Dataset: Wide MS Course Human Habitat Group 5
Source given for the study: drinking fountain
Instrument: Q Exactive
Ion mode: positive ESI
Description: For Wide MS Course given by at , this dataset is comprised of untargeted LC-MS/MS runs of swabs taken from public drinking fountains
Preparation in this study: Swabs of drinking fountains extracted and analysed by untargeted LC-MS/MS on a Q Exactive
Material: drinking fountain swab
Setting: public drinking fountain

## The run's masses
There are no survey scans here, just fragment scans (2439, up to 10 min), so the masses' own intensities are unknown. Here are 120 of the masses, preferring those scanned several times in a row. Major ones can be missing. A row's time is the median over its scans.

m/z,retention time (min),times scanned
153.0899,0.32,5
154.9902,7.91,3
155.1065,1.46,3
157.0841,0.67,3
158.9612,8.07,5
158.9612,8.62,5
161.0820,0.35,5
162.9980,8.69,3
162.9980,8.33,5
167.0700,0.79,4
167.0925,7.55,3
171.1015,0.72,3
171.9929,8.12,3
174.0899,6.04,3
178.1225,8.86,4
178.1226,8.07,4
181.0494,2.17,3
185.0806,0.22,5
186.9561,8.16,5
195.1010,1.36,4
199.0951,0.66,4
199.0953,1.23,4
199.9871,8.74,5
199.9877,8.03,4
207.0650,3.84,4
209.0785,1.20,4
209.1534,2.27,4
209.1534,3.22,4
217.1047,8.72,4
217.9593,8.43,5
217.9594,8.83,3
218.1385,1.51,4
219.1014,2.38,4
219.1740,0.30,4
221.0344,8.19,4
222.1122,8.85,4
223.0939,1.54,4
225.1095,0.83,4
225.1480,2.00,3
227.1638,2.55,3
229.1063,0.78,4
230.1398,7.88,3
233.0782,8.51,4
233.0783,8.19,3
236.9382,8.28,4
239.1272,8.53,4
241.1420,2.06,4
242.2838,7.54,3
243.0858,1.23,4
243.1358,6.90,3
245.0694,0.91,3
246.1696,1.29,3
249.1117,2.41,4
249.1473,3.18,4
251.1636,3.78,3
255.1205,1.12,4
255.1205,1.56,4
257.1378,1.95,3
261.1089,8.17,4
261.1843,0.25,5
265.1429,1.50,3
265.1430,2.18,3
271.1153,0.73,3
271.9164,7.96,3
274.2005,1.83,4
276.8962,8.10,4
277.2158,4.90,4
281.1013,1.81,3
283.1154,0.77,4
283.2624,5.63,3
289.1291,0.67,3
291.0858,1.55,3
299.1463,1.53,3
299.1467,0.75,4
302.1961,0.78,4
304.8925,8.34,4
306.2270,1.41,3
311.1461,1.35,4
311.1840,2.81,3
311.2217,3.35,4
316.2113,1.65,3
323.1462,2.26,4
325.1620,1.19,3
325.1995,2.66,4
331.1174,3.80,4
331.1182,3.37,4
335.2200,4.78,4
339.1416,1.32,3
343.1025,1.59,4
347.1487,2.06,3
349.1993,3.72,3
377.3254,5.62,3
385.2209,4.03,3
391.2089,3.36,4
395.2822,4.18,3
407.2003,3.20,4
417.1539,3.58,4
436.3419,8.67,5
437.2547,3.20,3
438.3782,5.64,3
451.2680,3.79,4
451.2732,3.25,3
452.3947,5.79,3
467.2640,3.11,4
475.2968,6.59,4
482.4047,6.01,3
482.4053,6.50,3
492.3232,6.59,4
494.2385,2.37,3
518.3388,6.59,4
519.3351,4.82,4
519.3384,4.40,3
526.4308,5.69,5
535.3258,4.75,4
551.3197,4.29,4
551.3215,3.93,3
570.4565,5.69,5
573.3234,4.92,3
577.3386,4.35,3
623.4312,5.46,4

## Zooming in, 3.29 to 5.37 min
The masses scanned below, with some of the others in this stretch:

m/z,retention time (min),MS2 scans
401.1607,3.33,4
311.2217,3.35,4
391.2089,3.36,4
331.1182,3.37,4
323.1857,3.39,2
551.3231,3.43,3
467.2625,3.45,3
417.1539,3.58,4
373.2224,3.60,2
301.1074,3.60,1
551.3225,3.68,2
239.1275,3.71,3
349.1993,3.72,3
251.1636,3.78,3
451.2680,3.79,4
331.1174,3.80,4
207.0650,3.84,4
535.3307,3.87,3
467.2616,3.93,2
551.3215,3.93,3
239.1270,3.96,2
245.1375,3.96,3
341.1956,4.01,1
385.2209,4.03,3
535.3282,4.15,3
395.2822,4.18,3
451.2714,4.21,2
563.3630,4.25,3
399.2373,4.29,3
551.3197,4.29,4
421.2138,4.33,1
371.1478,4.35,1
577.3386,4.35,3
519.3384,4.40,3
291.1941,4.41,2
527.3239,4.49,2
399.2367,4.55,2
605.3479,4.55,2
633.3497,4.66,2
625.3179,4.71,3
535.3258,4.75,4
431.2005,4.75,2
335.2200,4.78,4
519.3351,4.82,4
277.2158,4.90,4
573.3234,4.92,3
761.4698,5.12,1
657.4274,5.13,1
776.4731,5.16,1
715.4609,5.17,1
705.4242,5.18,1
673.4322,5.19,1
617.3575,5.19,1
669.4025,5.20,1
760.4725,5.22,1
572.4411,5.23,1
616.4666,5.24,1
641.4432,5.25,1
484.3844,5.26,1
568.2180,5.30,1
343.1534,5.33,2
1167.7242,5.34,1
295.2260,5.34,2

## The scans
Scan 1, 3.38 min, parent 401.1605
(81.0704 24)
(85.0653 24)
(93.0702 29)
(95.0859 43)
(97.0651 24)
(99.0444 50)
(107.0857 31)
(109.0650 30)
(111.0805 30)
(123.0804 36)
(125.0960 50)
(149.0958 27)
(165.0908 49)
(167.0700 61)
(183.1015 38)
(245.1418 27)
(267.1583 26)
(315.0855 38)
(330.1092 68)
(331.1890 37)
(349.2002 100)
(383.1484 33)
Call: Best ion formula, uncertain: C22H25O7+.
Assigned peaks: 383.1484 C22H23O6+ loss of H2O; 330.1092 C18H18O6+•; 315.0855 C17H15O6+ loss of C5H10O; 183.1015 C10H15O3+; 167.0700 C9H11O3+; 165.0908 C10H13O2+; 111.0805 C7H11O+; 109.0650 C7H9O+; 107.0857 C8H11+; 99.0444 C5H7O2+; 97.0651 C6H9O+; 95.0859 C7H11+; 93.0702 C7H9+; 85.0653 C5H9O+; 81.0704 C6H9+

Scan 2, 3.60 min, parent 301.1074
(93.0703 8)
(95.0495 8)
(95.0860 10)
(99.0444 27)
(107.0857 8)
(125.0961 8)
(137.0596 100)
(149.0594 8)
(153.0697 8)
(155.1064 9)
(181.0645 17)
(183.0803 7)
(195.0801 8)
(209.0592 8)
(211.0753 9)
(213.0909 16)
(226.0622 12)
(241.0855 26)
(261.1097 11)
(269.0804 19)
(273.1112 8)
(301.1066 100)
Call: Best ion formula, uncertain: C17H17O5+.
Assigned peaks: 301.1066 C17H17O5+ precursor; 273.1112 C16H17O4+ loss of CO; 269.0804 C16H13O4+ loss of CH4O; 241.0855 C15H13O3+ loss of C2H4O2; 226.0622 C14H10O3+•; 213.0909 C14H13O2+ loss of C3H4O3; 211.0753 C14H11O2+ loss of C3H6O3; 209.0592 C14H9O2+ loss of C3H8O3; 195.0801 C14H11O+ loss of C3H6O4; 183.0803 C13H11O+ loss of C4H6O4; 181.0645 C13H9O+ loss of C4H8O4; 153.0697 C12H9+ loss of C5H8O5; 149.0594 C9H9O2+ loss of C8H8O3; 137.0596 C8H9O2+ loss of C9H8O3; 107.0857 C8H11+ loss of C9H6O5; 99.0444 C5H7O2+; 95.0860 C7H11+; 95.0495 C6H7O+; 93.0703 C7H9+
Candidates for C17H16O5 [M+H]+, with the chance of each: 8% 2,3-bis(4-hydroxy-3-methoxyphenyl)prop-2-enal, COc1cc(C=C(C=O)c2ccc(O)c(OC)c2)ccc1O; 4% COc1cc(C=Cc2cc(C=O)c(O)c(OC)c2)ccc1O; 88% not listed

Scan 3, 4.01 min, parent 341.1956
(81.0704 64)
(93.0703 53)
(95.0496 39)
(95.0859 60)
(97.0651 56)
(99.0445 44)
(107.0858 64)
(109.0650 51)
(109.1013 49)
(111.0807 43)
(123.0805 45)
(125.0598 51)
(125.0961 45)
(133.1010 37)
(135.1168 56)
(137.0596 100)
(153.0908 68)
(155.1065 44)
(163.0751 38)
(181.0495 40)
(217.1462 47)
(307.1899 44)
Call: Best ion formula, uncertain: C18H29O6+. This ion alone may not settle the call.
Assigned peaks: 181.0495 C9H9O4+ loss of C9H20O2; 163.0751 C10H11O2+ loss of C8H18O4; 155.1065 C9H15O2+ loss of C9H14O4; 137.0596 C8H9O2+; 135.1168 C10H15+; 125.0598 C7H9O2+; 111.0807 C7H11O+; 109.1013 C8H13+; 109.0650 C7H9O+; 107.0858 C8H11+; 99.0445 C5H7O2+; 97.0651 C6H9O+; 95.0859 C7H11+; 95.0496 C6H7O+; 93.0703 C7H9+; 81.0704 C6H9+

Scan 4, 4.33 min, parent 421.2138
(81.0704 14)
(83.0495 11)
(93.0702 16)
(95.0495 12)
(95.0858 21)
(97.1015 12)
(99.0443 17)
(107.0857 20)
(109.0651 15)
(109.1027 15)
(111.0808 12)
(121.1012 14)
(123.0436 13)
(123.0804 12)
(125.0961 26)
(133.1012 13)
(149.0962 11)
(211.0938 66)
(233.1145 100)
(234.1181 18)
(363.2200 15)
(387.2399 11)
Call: By mass alone: 111.0808 C7H11O+, 109.0651 C7H9O+, 107.0857 C8H11+, 99.0443 C5H7O2+, 97.1015 C7H13+, 95.0858 C7H11+, 95.0495 C6H7O+, 93.0702 C7H9+, 83.0495 C5H7O+, 81.0704 C6H9+. No formula scored well. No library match.

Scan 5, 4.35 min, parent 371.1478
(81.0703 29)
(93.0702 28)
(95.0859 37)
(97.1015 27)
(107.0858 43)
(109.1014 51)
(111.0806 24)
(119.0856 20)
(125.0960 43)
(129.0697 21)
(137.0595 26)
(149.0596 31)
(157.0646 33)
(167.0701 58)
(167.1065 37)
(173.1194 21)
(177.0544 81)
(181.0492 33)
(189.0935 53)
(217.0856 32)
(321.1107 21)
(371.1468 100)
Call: Best ion formula, uncertain: C21H23O6+.
Assigned peaks: 371.1468 C21H23O6+ precursor; 321.1107 C20H17O4+; 217.0856 C13H13O3+ loss of C8H10O3; 181.0492 C9H9O4+ loss of C12H14O2; 177.0544 C10H9O3+ loss of C11H14O3; 167.1065 C10H15O2+; 167.0701 C9H11O3+; 157.0646 C11H9O+; 149.0596 C9H9O2+; 137.0595 C8H9O2+; 129.0697 C10H9+; 119.0856 C9H11+; 111.0806 C7H11O+; 109.1014 C8H13+; 107.0858 C8H11+; 97.1015 C7H13+; 95.0859 C7H11+; 93.0702 C7H9+; 81.0703 C6H9+

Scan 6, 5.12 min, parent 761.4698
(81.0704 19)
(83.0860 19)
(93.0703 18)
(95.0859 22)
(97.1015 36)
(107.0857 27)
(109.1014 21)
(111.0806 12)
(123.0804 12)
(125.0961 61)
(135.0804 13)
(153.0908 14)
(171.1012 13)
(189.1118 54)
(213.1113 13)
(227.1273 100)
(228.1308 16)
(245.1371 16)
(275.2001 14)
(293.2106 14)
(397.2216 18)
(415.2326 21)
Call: By mass alone: 111.0806 C7H11O+, 109.1014 C8H13+, 107.0857 C8H11+, 97.1015 C7H13+, 95.0859 C7H11+, 93.0703 C7H9+, 83.0860 C6H11+, 81.0704 C6H9+. No formula scored well. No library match.

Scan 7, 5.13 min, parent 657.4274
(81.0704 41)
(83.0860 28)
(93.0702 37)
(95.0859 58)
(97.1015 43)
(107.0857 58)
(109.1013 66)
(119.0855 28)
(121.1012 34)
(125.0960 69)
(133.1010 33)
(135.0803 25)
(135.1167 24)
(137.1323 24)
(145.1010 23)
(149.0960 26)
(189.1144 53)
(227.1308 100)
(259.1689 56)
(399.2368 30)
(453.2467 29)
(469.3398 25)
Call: By mass alone: 145.1010 C11H13+, 137.1323 C10H17+, 135.1167 C10H15+, 119.0855 C9H11+, 109.1013 C8H13+, 107.0857 C8H11+, 97.1015 C7H13+, 95.0859 C7H11+, 93.0702 C7H9+, 83.0860 C6H11+, 81.0704 C6H9+. No formula scored well. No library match.

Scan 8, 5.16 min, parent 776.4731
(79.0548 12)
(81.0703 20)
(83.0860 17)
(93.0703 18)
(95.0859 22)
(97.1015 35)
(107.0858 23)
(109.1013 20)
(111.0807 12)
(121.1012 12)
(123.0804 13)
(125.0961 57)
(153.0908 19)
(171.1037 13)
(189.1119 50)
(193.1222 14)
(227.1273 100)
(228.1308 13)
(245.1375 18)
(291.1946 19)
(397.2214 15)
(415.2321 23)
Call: By mass alone: 111.0807 C7H11O+, 109.1013 C8H13+, 107.0858 C8H11+, 97.1015 C7H13+, 95.0859 C7H11+, 93.0703 C7H9+, 83.0860 C6H11+, 81.0703 C6H9+, 79.0548 C6H7+. No formula scored well. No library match.

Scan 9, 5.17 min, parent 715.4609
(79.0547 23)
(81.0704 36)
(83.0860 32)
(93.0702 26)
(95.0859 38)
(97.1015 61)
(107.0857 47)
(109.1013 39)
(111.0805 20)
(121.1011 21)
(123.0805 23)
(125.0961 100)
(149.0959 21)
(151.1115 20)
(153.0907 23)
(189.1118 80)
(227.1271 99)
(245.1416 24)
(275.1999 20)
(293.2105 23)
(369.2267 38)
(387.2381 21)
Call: Formula candidates: C38H67O12+, score 0.62. The first would be C38H66O12 as [M+H]+. Under C38H67O12+: assigned ions: 387.2381 C20H35O7+, 369.2267 C20H33O6+, 293.2105 C18H29O3+, 275.1999 C18H27O2+, 227.1271 C12H19O4+, 189.1118 C9H17O4+, 151.1115 C10H15O+, 111.0805 C7H11O+, 109.1013 C8H13+, 107.0857 C8H11+, 97.1015 C7H13+, 95.0859 C7H11+, 93.0702 C7H9+, 83.0860 C6H11+, 81.0704 C6H9+, 79.0547 C6H7+. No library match.

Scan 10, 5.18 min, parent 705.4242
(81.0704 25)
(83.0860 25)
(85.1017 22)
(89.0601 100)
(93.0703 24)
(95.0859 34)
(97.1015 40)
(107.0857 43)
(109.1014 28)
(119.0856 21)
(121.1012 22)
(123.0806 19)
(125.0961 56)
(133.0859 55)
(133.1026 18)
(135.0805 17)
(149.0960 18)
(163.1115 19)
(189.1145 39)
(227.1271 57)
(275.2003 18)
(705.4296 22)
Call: By mass alone: 119.0856 C9H11+, 109.1014 C8H13+, 107.0857 C8H11+, 97.1015 C7H13+, 95.0859 C7H11+, 93.0703 C7H9+, 89.0601 C4H9O2+, 85.1017 C6H13+, 83.0860 C6H11+, 81.0704 C6H9+. No formula scored well. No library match.

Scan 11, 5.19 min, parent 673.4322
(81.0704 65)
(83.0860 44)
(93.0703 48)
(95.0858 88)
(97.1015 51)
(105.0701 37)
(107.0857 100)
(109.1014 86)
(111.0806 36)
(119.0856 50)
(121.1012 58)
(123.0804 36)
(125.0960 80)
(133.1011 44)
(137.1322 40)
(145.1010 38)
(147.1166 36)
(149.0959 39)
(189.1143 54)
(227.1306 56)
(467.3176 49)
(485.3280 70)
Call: By mass alone: 147.1166 C11H15+, 145.1010 C11H13+, 137.1322 C10H17+, 119.0856 C9H11+, 111.0806 C7H11O+, 109.1014 C8H13+, 107.0857 C8H11+, 105.0701 C8H9+, 97.1015 C7H13+, 95.0858 C7H11+, 93.0703 C7H9+, 83.0860 C6H11+, 81.0704 C6H9+. No formula scored well. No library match.

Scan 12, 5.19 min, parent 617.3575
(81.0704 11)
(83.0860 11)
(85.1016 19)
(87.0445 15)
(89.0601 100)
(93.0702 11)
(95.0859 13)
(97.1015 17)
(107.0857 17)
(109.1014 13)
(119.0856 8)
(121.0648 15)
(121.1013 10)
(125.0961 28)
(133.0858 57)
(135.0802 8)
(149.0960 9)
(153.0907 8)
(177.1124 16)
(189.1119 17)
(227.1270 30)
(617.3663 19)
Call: By mass alone: 121.0648 C8H9O+, 119.0856 C9H11+, 109.1014 C8H13+, 107.0857 C8H11+, 97.1015 C7H13+, 95.0859 C7H11+, 93.0702 C7H9+, 89.0601 C4H9O2+, 87.0445 C4H7O2+, 85.1016 C6H13+, 83.0860 C6H11+, 81.0704 C6H9+. No formula scored well. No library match.

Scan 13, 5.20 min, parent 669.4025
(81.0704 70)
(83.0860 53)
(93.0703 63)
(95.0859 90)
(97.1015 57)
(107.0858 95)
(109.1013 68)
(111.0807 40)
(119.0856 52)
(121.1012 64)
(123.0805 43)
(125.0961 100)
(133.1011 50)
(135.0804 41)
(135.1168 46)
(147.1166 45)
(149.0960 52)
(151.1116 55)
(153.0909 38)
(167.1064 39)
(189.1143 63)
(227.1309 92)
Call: By mass alone: 151.1116 C10H15O+, 147.1166 C11H15+, 135.1168 C10H15+, 119.0856 C9H11+, 111.0807 C7H11O+, 109.1013 C8H13+, 107.0858 C8H11+, 97.1015 C7H13+, 95.0859 C7H11+, 93.0703 C7H9+, 83.0860 C6H11+, 81.0704 C6H9+. No formula scored well. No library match.

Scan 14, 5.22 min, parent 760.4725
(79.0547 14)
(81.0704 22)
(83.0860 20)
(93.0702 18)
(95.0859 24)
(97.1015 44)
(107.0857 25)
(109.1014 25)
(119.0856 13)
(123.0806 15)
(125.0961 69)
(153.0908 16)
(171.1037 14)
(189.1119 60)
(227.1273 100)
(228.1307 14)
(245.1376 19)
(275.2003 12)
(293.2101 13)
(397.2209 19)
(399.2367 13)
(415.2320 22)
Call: By mass alone: 119.0856 C9H11+, 109.1014 C8H13+, 107.0857 C8H11+, 97.1015 C7H13+, 95.0859 C7H11+, 93.0702 C7H9+, 83.0860 C6H11+, 81.0704 C6H9+, 79.0547 C6H7+. No formula scored well. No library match.

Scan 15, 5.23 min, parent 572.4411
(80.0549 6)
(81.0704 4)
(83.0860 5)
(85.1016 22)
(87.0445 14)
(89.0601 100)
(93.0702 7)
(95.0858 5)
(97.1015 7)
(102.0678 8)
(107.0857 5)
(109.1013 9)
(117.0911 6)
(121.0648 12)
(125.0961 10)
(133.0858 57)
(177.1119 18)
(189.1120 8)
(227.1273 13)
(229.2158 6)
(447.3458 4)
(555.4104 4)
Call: By mass alone: 121.0648 C8H9O+, 117.0911 C6H13O2+, 109.1013 C8H13+, 107.0857 C8H11+, 97.1015 C7H13+, 95.0858 C7H11+, 93.0702 C7H9+, 89.0601 C4H9O2+, 87.0445 C4H7O2+, 85.1016 C6H13+, 83.0860 C6H11+. No formula scored well. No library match.

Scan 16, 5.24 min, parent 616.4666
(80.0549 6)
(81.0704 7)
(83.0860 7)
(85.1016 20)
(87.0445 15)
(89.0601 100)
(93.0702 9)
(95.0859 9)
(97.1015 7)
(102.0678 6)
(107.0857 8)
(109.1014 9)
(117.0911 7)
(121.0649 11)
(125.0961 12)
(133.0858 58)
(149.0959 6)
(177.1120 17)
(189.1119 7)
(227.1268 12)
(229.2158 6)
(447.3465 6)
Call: By mass alone: 121.0649 C8H9O+, 117.0911 C6H13O2+, 109.1014 C8H13+, 107.0857 C8H11+, 97.1015 C7H13+, 95.0859 C7H11+, 93.0702 C7H9+, 89.0601 C4H9O2+, 87.0445 C4H7O2+, 85.1016 C6H13+, 83.0860 C6H11+, 81.0704 C6H9+. No formula scored well. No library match.

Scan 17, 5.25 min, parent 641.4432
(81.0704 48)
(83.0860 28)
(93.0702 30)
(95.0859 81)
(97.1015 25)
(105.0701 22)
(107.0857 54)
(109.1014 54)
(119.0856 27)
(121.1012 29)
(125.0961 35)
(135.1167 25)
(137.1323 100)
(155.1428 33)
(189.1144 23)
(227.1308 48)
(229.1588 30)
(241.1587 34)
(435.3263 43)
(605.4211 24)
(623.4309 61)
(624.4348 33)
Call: By mass alone: 155.1428 C10H19O+, 137.1323 C10H17+, 135.1167 C10H15+, 119.0856 C9H11+, 109.1014 C8H13+, 107.0857 C8H11+, 105.0701 C8H9+, 97.1015 C7H13+, 95.0859 C7H11+, 93.0702 C7H9+, 83.0860 C6H11+, 81.0704 C6H9+. Formula candidates: C38H62N2O4P+, score 0.21. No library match.

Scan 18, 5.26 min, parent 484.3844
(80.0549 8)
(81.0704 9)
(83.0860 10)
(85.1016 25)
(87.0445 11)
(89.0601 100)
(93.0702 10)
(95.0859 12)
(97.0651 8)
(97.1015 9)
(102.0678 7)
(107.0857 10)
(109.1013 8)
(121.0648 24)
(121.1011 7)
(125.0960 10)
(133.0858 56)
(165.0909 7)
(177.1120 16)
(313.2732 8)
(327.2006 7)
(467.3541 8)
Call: Best ion formula, uncertain: C24H54NO8+.
Assigned peaks: 327.2006 C14H31O8+ loss of C10H23N; 177.1120 C8H17O4+; 165.0909 C10H13O2+; 121.0648 C8H9O+; 109.1013 C8H13+; 107.0857 C8H11+; 97.1015 C7H13+; 97.0651 C6H9O+; 95.0859 C7H11+; 93.0702 C7H9+; 89.0601 C4H9O2+; 87.0445 C4H7O2+; 85.1016 C6H13+; 83.0860 C6H11+; 81.0704 C6H9+
Candidates for C24H50O8 [M+NH4]+, with the chance of each: 40% CCCCCCCCCCOCCOCCOCCOCCOCCOCCOCCO; 60% not listed

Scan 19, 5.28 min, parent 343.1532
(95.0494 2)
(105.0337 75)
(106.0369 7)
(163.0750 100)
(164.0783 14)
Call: Likely Di(propylene glycol) dibenzoate, CC(COCC(C)OC(=O)c1ccccc1)OC(=O)c1ccccc1 or a close isomer (C20H22O5, [M+H]+). Likely class: Benzene and substituted derivatives.
Assigned peaks: 163.0750 C10H11O2+ loss of C10H12O3; 105.0337 C7H5O+
Candidates for C20H22O5 [M+H]+, with the chance of each: 31% Di(propylene glycol) dibenzoate, CC(COCC(C)OC(=O)c1ccccc1)OC(=O)c1ccccc1; 11% 2-(2-benzoyloxypropoxy)propyl benzoate, CC(COC(=O)c1ccccc1)OCC(C)OC(=O)c1ccccc1; 10% 3-(3-benzoyloxypropoxy)propyl benzoate, O=C(OCCCOCCCOC(=O)c1ccccc1)c1ccccc1; 9% 2-(1-benzoyloxypropan-2-yloxy)propyl benzoate, CC(COC(=O)c1ccccc1)OC(C)COC(=O)c1ccccc1; 39% not listed

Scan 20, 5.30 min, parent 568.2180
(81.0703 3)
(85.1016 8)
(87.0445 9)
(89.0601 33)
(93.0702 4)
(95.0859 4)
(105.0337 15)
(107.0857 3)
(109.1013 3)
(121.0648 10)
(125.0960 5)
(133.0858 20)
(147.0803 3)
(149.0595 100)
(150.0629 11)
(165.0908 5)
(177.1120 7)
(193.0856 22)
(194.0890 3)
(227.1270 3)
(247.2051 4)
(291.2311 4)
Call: C30H34NO10+; most likely C30H30O10 as [M+NH4]+. No structure assigned.
Assigned peaks: 247.2051 C17H27O+; 193.0856 C11H13O3+; 177.1120 C8H17O4+; 165.0908 C10H13O2+; 149.0595 C9H9O2+; 121.0648 C8H9O+; 105.0337 C7H5O+; 93.0702 C7H9+; 89.0601 C4H9O2+; 87.0445 C4H7O2+; 85.1016 C6H13+
Candidates for C30H30O10 [M+NH4]+, with the chance of each: 18% O=C(OCCOCCOC(=O)c1ccccc1C(=O)OCCOCCOC(=O)c1ccccc1)c1ccccc1 (in silico); 82% not listed

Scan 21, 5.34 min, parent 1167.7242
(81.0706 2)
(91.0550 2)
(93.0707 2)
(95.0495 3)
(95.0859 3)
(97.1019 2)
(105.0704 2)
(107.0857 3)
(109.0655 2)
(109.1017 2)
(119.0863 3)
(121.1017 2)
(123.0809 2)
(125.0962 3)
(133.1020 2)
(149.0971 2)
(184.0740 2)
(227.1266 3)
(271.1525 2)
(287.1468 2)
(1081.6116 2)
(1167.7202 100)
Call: By mass alone: 109.1017 C8H13+, 109.0655 C7H9O+, 107.0857 C8H11+, 105.0704 C8H9+, 97.1019 C7H13+, 95.0859 C7H11+, 95.0495 C6H7O+. No formula scored well. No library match.

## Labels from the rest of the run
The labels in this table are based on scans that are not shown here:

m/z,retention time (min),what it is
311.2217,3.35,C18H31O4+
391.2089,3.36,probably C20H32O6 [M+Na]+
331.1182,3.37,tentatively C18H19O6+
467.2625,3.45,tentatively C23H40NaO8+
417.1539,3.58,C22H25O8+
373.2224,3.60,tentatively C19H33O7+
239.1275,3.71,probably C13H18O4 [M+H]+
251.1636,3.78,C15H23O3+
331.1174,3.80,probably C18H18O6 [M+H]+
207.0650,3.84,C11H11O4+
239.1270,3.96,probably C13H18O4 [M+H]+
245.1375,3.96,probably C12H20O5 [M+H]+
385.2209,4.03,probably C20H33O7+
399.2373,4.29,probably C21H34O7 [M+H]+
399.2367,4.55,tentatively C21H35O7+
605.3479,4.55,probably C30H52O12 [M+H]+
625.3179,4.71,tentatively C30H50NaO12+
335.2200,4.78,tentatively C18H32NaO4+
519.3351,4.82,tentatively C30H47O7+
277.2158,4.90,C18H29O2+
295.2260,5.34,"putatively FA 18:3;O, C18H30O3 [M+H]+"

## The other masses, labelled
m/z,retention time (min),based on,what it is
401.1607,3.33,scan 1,tentatively C22H25O7+
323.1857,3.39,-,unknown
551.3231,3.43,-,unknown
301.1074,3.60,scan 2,tentatively C17H17O5+
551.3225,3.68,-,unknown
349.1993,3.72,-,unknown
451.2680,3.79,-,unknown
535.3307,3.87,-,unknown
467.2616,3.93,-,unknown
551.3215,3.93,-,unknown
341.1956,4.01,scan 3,tentatively C18H29O6+
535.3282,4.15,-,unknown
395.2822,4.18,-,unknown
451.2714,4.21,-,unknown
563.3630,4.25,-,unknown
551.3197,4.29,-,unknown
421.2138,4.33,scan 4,unknown
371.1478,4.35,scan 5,tentatively C21H23O6+
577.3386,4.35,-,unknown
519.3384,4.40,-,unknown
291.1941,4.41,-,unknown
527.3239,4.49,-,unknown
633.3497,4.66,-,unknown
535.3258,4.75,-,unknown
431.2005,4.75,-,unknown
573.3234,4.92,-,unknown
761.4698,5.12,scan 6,unknown
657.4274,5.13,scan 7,unknown
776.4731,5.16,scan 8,unknown
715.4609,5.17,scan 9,unknown
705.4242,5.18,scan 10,unknown
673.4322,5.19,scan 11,unknown
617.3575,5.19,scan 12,unknown
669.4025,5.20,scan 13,unknown
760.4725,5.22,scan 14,unknown
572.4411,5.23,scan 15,unknown
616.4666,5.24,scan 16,unknown
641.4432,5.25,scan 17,unknown
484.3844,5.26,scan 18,tentatively C24H54NO8+
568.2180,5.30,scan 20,probably C30H30O10 [M+NH4]+
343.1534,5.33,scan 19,"likely Di(propylene glycol) dibenzoate or an isomer, C20H22O5 [M+H]+, usually a lab contaminant"
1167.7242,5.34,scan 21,unknown